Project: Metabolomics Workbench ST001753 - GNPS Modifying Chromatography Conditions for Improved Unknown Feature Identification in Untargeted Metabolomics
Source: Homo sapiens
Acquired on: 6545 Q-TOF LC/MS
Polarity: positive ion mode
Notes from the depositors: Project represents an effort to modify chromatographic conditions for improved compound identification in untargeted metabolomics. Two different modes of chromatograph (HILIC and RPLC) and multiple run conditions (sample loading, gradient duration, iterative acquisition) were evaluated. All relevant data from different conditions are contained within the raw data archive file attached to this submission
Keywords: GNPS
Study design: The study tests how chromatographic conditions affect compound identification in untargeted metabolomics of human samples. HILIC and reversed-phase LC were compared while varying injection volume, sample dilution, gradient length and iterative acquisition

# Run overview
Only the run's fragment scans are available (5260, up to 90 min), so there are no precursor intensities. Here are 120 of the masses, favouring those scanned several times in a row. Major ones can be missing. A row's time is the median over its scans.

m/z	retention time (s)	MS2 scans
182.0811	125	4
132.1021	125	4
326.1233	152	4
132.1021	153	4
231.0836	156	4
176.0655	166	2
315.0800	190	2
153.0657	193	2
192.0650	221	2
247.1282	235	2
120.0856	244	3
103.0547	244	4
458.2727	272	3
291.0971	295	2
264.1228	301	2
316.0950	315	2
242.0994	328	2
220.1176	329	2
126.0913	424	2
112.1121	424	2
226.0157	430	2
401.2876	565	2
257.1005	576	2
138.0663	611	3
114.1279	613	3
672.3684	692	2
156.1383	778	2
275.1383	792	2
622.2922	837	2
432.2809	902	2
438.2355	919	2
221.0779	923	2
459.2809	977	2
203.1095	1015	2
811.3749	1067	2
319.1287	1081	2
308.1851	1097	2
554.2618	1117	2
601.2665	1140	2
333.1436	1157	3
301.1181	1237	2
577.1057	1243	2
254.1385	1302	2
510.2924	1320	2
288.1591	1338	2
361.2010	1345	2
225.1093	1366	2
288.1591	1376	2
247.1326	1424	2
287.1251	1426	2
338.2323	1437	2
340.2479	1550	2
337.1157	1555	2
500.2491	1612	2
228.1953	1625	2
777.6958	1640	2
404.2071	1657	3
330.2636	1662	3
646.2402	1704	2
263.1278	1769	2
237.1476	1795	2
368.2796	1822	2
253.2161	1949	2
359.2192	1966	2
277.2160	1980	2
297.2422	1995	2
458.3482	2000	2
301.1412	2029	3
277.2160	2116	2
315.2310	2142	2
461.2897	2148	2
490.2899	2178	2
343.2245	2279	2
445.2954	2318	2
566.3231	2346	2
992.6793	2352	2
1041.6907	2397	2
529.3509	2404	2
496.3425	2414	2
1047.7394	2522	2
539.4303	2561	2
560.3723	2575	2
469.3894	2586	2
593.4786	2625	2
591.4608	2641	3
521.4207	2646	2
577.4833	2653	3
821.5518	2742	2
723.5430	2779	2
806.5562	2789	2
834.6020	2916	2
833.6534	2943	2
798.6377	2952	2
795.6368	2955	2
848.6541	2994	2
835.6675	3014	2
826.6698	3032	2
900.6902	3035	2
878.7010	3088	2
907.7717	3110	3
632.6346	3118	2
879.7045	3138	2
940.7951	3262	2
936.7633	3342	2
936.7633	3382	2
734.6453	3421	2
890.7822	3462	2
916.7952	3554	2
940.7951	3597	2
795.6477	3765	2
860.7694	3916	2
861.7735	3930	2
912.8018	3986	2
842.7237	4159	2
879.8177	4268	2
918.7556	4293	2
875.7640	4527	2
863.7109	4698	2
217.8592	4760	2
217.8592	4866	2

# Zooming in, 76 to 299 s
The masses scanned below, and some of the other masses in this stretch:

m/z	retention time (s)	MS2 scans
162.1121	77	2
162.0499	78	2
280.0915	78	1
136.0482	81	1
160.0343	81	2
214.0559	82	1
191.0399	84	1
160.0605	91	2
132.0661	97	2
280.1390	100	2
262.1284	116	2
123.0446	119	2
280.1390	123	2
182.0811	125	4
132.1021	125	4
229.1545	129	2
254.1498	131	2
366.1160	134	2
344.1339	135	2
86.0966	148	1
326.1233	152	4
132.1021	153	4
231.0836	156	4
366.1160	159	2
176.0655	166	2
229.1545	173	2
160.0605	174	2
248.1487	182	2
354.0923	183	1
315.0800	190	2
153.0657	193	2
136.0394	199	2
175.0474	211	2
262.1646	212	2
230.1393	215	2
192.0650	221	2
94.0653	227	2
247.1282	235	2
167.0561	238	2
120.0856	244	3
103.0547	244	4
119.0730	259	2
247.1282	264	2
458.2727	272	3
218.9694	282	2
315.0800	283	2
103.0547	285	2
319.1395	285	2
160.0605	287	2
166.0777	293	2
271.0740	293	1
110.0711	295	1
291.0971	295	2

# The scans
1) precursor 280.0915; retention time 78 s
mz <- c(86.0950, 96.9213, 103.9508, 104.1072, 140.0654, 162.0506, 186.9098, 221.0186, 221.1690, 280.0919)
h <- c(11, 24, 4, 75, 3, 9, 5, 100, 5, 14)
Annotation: Tentative formulas, best first: C12H14N3O5+, score 0.08. Precursor loses C3H9N to 221.0186.

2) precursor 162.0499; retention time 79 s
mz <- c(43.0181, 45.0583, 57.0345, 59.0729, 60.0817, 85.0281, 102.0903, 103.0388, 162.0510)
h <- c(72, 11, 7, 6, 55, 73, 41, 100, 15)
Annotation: Unassigned.

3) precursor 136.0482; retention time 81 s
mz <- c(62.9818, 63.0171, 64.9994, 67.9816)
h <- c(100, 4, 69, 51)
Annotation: Tentative composition C4H7N3NaO+. Much of the strong signal is not assigned to this ion.

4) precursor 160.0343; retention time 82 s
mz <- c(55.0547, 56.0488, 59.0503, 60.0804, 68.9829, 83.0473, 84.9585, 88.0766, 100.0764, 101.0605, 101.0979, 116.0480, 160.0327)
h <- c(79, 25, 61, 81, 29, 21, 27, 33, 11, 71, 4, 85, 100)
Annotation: By mass alone: 56.0488 C3H6N+.

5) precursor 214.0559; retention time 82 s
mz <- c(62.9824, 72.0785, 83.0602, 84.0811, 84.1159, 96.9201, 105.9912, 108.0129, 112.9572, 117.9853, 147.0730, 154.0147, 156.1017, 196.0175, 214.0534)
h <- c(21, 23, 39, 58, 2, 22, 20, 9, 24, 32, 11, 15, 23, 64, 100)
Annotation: Unassigned.

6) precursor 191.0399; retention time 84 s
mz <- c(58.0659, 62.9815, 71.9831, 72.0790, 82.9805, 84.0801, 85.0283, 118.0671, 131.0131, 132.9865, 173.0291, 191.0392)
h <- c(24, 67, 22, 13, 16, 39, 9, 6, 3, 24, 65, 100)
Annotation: Precursor loses H2O to 173.0291.

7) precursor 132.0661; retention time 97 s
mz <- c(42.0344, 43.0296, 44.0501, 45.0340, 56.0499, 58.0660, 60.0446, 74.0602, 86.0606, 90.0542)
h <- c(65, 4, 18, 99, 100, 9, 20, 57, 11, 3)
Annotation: Tentative composition C5H10NO3+. This ion alone may not settle the call.
Assigned peaks: m/z 42.0344 C2H4N+ (C3H6O3 lost) | m/z 44.0501 C2H6N+ (C3H4O3 lost) | m/z 45.0340 C2H5O+ (C3H5NO2 lost) | m/z 56.0499 C3H6N+ (C2H4O3 lost) | m/z 58.0660 C3H8N+ (C2H2O3 lost) | m/z 60.0446 C2H6NO+ (C3H4O2 lost) | m/z 74.0602 C3H8NO+ (C2H2O2 lost) | m/z 86.0606 C4H8NO+ (CH2O2 lost)

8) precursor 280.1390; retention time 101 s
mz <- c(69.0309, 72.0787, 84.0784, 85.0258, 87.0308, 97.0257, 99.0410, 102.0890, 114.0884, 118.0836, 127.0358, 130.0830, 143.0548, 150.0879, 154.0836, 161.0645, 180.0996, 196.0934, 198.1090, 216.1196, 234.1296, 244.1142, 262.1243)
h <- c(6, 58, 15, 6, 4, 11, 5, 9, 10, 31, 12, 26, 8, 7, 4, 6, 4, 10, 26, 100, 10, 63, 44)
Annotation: Ion formula C11H22NO7+; adduct and structure open. This ion alone may not settle the call.

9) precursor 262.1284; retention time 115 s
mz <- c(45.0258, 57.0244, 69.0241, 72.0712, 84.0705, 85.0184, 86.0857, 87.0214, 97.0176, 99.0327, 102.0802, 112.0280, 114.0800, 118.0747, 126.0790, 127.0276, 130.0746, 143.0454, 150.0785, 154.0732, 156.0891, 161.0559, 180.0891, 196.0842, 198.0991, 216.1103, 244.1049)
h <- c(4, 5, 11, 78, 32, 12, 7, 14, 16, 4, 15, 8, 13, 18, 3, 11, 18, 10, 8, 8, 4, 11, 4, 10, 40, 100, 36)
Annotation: Tentative composition C11H20NO6+. This ion alone may not settle the call. Much of the strong signal is not assigned to this ion.

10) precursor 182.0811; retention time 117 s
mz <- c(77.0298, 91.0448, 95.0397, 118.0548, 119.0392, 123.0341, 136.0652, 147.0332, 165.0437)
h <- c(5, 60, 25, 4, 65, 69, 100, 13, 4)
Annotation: Ion formula C9H12NO3+; adduct and structure open. Much of the strong signal is not assigned to this ion.

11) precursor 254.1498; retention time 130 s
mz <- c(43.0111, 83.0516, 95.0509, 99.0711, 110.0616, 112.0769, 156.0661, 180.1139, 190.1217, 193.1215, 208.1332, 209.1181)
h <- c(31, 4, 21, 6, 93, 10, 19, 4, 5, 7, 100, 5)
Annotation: Tentative composition C12H20N3O3+. A better scan would help confirm this.

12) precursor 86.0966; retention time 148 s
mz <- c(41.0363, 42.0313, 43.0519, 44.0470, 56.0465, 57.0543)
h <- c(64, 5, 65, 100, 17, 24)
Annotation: Ion formula C5H12N+; adduct and structure open. Possibly formed in the source. Much of the strong signal is not assigned to this ion.

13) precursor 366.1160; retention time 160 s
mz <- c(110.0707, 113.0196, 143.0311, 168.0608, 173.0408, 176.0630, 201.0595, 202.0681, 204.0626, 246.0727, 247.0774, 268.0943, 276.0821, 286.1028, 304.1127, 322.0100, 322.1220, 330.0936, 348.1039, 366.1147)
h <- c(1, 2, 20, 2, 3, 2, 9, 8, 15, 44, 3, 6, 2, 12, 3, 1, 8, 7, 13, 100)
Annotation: Ion C15H21NNaO8+, likely [M+Na]+ of C15H21NO8; structure open. Likely class: Carboxylic acids and derivatives.
Ranked candidates for C15H21NO8 [M+Na]+: O=CC(NC(Cc1ccc(O)cc1)C(=O)O)C(O)C(O)C(O)CO (in silico) 0.14 | none of these 0.86
Assigned peaks: m/z 143.0311 C4H8NaO4+ | m/z 173.0408 C5H10NaO5+ | m/z 201.0595 C5H13O8+ | m/z 202.0681 C6H13NNaO5+ | m/z 204.0626 C9H11NNaO3+ | m/z 246.0727 C11H13NNaO4+ | m/z 348.1039 C15H19NNaO7+ (H2O lost) | m/z 366.1147 precursor

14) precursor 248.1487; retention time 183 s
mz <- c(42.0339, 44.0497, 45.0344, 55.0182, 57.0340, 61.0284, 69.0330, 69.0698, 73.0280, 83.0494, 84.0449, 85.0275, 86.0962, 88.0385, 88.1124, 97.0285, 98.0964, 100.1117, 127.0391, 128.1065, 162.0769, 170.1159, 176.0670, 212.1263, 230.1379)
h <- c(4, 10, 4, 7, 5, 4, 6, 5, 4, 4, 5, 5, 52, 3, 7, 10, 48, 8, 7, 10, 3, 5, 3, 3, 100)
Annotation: Ion C11H22NO5+, likely [M+H]+ of C11H21NO5; structure open.
Ranked candidates for C11H21NO5 [M+H]+: OCC1OC(O)(CN2CCCCC2)C(O)C1O 0.12 | 2-(hydroxymethyl)-6-piperidin-1-yloxane-3,4,5-triol, OCC1OC(N2CCCCC2)C(O)C(O)C1O 0.05 | none of these 0.83
Assigned peaks: m/z 44.0497 C2H6N+ | m/z 55.0182 C3H3O+ | m/z 57.0340 C3H5O+ | m/z 61.0284 C2H5O2+ | m/z 69.0330 C4H5O+ | m/z 69.0698 C5H9+ | m/z 73.0280 C3H5O2+ | m/z 84.0449 C4H6NO+ | m/z 85.0275 C4H5O2+ | m/z 86.0962 C5H12N+ | m/z 88.1124 C5H14N+ | m/z 97.0285 C5H5O2+ | m/z 98.0964 C6H12N+ | m/z 100.1117 C6H14N+ | m/z 127.0391 C6H7O3+ | m/z 128.1065 C7H14NO+ | m/z 230.1379 C11H20NO4+ (H2O lost)

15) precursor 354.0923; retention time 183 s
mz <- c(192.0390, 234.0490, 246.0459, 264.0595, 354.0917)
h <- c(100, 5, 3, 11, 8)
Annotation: Tentative formulas, best first: C15H17FN3O4S+, score 0.89. Top candidate: [M+H]+ of C15H16FN3O4S. Under C15H17FN3O4S+: fragments: 234.0490 C11H9FN3S+, 192.0390 C8H6N3O3+.

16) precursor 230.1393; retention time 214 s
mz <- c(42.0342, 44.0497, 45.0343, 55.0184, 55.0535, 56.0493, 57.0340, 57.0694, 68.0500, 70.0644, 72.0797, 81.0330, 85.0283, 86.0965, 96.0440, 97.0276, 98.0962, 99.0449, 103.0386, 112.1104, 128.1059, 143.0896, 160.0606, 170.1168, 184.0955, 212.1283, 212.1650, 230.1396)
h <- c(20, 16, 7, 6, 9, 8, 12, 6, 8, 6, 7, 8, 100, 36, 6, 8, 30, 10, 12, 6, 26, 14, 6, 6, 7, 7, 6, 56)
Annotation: Ion formula C11H20NO4+; adduct and structure open.
Assigned peaks: m/z 42.0342 C2H4N+ | m/z 44.0497 C2H6N+ | m/z 45.0343 C2H5O+ | m/z 55.0184 C3H3O+ | m/z 55.0535 C4H7+ | m/z 56.0493 C3H6N+ | m/z 57.0340 C3H5O+ | m/z 57.0694 C4H9+ | m/z 68.0500 C4H6N+ | m/z 70.0644 C4H8N+ | m/z 72.0797 C4H10N+ | m/z 81.0330 C5H5O+ | m/z 85.0283 C4H5O2+ | m/z 86.0965 C5H12N+ | m/z 96.0440 C5H6NO+ | m/z 97.0276 C5H5O2+ | m/z 98.0962 C6H12N+ | m/z 103.0386 C4H7O3+ | m/z 128.1059 C7H14NO+ | m/z 160.0606 C6H10NO4+ (C5H10 lost) | m/z 170.1168 C9H16NO2+ (C2H4O2 lost) | m/z 184.0955 C9H14NO3+ (C2H6O lost) | m/z 212.1283 C11H18NO3+ (H2O lost) | m/z 230.1396 precursor

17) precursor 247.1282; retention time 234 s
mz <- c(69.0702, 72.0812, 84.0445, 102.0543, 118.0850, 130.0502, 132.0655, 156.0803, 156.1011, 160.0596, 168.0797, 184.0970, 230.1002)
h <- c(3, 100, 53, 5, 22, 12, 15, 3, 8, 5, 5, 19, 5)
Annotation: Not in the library, but it fragments like gamma-Glutamylleucine (CC(C)CC(N=C(O)CCC(N)C(=O)O)C(=O)O) offset by -14.0157 = -CH2. Ion C10H19N2O5+, neutral C10H18N2O5. The link is tentative.
Assigned peaks: m/z 72.0812 C4H10N+ | m/z 84.0445 C4H6NO+ | m/z 102.0543 C4H8NO2+ | m/z 118.0850 C5H12NO2+ | m/z 130.0502 C5H8NO3+ | m/z 156.1011 C8H14NO2+ (C2H5NO3 lost) | m/z 184.0970 C9H14NO3+ (CH5NO2 lost)

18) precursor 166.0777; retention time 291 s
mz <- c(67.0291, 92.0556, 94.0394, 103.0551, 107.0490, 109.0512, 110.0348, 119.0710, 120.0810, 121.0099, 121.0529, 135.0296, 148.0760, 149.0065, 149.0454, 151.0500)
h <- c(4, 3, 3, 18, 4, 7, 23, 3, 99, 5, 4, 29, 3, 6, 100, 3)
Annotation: No annotation.

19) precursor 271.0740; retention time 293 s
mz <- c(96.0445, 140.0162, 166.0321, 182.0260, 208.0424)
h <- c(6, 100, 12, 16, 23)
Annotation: [M+H]+ of C11H14N2O4S, probably 3-(Cystein-S-yl)paracetamol, CC(=O)Nc1ccc(O)c(SCC(N)C(=O)O)c1. Likely class: Carboxylic acids and derivatives.
Ranked candidates for C11H14N2O4S [M+H]+: 3-(Cystein-S-yl)paracetamol, CC(=O)Nc1ccc(O)c(SCC(N)C(=O)O)c1 0.74 | CC(=O)Nc1ccc(O)cc1SCC(N)C(=O)O 0.04 | none of these 0.22
Assigned peaks: m/z 96.0445 C5H6NO+ | m/z 140.0162 C6H6NOS+ | m/z 166.0321 C8H8NOS+ | m/z 182.0260 C8H8NO2S+ from *Sc1cc(NC(C)=O)ccc1O | m/z 208.0424 C10H10NO2S+ (CH5NO2 lost)

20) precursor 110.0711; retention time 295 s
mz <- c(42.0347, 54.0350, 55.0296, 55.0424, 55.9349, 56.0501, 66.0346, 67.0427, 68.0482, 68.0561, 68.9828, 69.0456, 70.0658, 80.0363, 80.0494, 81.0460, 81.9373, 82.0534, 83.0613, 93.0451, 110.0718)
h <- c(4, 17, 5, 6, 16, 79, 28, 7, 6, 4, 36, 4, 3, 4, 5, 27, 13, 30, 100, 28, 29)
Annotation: Tentative composition C5H8N3+. This spectrum alone may not be enough to confirm it.

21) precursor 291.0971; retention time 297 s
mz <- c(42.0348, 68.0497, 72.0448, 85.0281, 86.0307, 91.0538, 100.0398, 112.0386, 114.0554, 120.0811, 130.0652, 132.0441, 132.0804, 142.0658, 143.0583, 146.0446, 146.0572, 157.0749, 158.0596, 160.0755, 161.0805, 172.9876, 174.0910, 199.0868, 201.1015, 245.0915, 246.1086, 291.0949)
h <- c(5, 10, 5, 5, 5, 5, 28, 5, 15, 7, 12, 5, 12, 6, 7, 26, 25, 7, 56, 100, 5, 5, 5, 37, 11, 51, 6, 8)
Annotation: Ion C14H15N2O5+, likely [M+H]+ of C14H14N2O5; structure open. Likely class: Carboxylic acids and derivatives.
Assigned peaks: m/z 68.0497 C4H6N+ | m/z 72.0448 C3H6NO+ | m/z 85.0281 C4H5O2+ | m/z 91.0538 C7H7+ | m/z 100.0398 C4H6NO2+ | m/z 112.0386 C5H6NO2+ | m/z 114.0554 C5H8NO2+ | m/z 120.0811 C8H10N+ | m/z 130.0652 C9H8N+ | m/z 132.0441 C8H6NO+ | m/z 132.0804 C9H10N+ | m/z 142.0658 C10H8N+ | m/z 146.0446 C5H8NO4+ | m/z 157.0749 C10H9N2+ | m/z 158.0596 C10H8NO+ | m/z 160.0755 C10H10NO+ | m/z 174.0910 C11H12NO+ | m/z 199.0868 C12H11N2O+ (C2H4O4 lost) | m/z 201.1015 C12H13N2O+ (C2H2O4 lost) | m/z 245.0915 C13H13N2O3+ (CH2O2 lost) | m/z 291.0949 precursor

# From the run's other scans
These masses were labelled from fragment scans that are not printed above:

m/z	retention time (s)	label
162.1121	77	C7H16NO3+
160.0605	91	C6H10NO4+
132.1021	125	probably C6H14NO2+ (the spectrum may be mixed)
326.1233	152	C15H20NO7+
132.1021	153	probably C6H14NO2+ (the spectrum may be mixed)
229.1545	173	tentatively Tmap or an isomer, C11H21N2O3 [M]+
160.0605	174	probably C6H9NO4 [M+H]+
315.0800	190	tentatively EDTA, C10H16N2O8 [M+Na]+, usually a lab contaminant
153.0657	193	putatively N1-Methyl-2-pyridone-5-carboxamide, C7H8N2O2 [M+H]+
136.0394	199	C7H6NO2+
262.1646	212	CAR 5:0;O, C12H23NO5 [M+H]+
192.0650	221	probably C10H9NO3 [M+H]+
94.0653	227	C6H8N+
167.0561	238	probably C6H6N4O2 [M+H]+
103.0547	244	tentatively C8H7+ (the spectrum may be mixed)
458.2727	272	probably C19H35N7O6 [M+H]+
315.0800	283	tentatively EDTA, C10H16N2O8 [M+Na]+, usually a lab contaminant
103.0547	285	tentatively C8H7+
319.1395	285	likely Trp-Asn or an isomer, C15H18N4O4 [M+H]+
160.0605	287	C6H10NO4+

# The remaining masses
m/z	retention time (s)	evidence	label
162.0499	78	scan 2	unassigned
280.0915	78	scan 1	unassigned
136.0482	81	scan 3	tentatively C4H7N3NaO+ (the spectrum may be mixed)
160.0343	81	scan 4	unassigned
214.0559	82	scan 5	unassigned
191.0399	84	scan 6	unassigned
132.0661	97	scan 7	tentatively C5H10NO3+
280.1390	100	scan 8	probably C11H22NO7+
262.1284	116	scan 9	tentatively C11H20NO6+ (the spectrum may be mixed)
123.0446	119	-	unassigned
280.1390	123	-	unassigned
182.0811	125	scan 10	probably C9H12NO3+ (the spectrum may be mixed)
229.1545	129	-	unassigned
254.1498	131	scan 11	tentatively C12H20N3O3+
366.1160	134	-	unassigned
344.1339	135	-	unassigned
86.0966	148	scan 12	probably C5H12N+ (the spectrum may be mixed)
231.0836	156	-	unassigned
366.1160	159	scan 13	probably C15H21NO8 [M+Na]+
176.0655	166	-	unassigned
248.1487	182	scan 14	probably C11H21NO5 [M+H]+
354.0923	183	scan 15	unassigned
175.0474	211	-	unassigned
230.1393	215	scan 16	C11H20NO4+
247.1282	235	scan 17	C10H19N2O5+
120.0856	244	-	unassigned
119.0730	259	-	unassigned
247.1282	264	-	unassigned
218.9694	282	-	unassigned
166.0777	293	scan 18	unassigned
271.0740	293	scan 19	likely 3-(Cystein-S-yl)paracetamol, C11H14N2O4S [M+H]+
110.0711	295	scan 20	tentatively C5H8N3+
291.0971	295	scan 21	probably C14H14N2O5 [M+H]+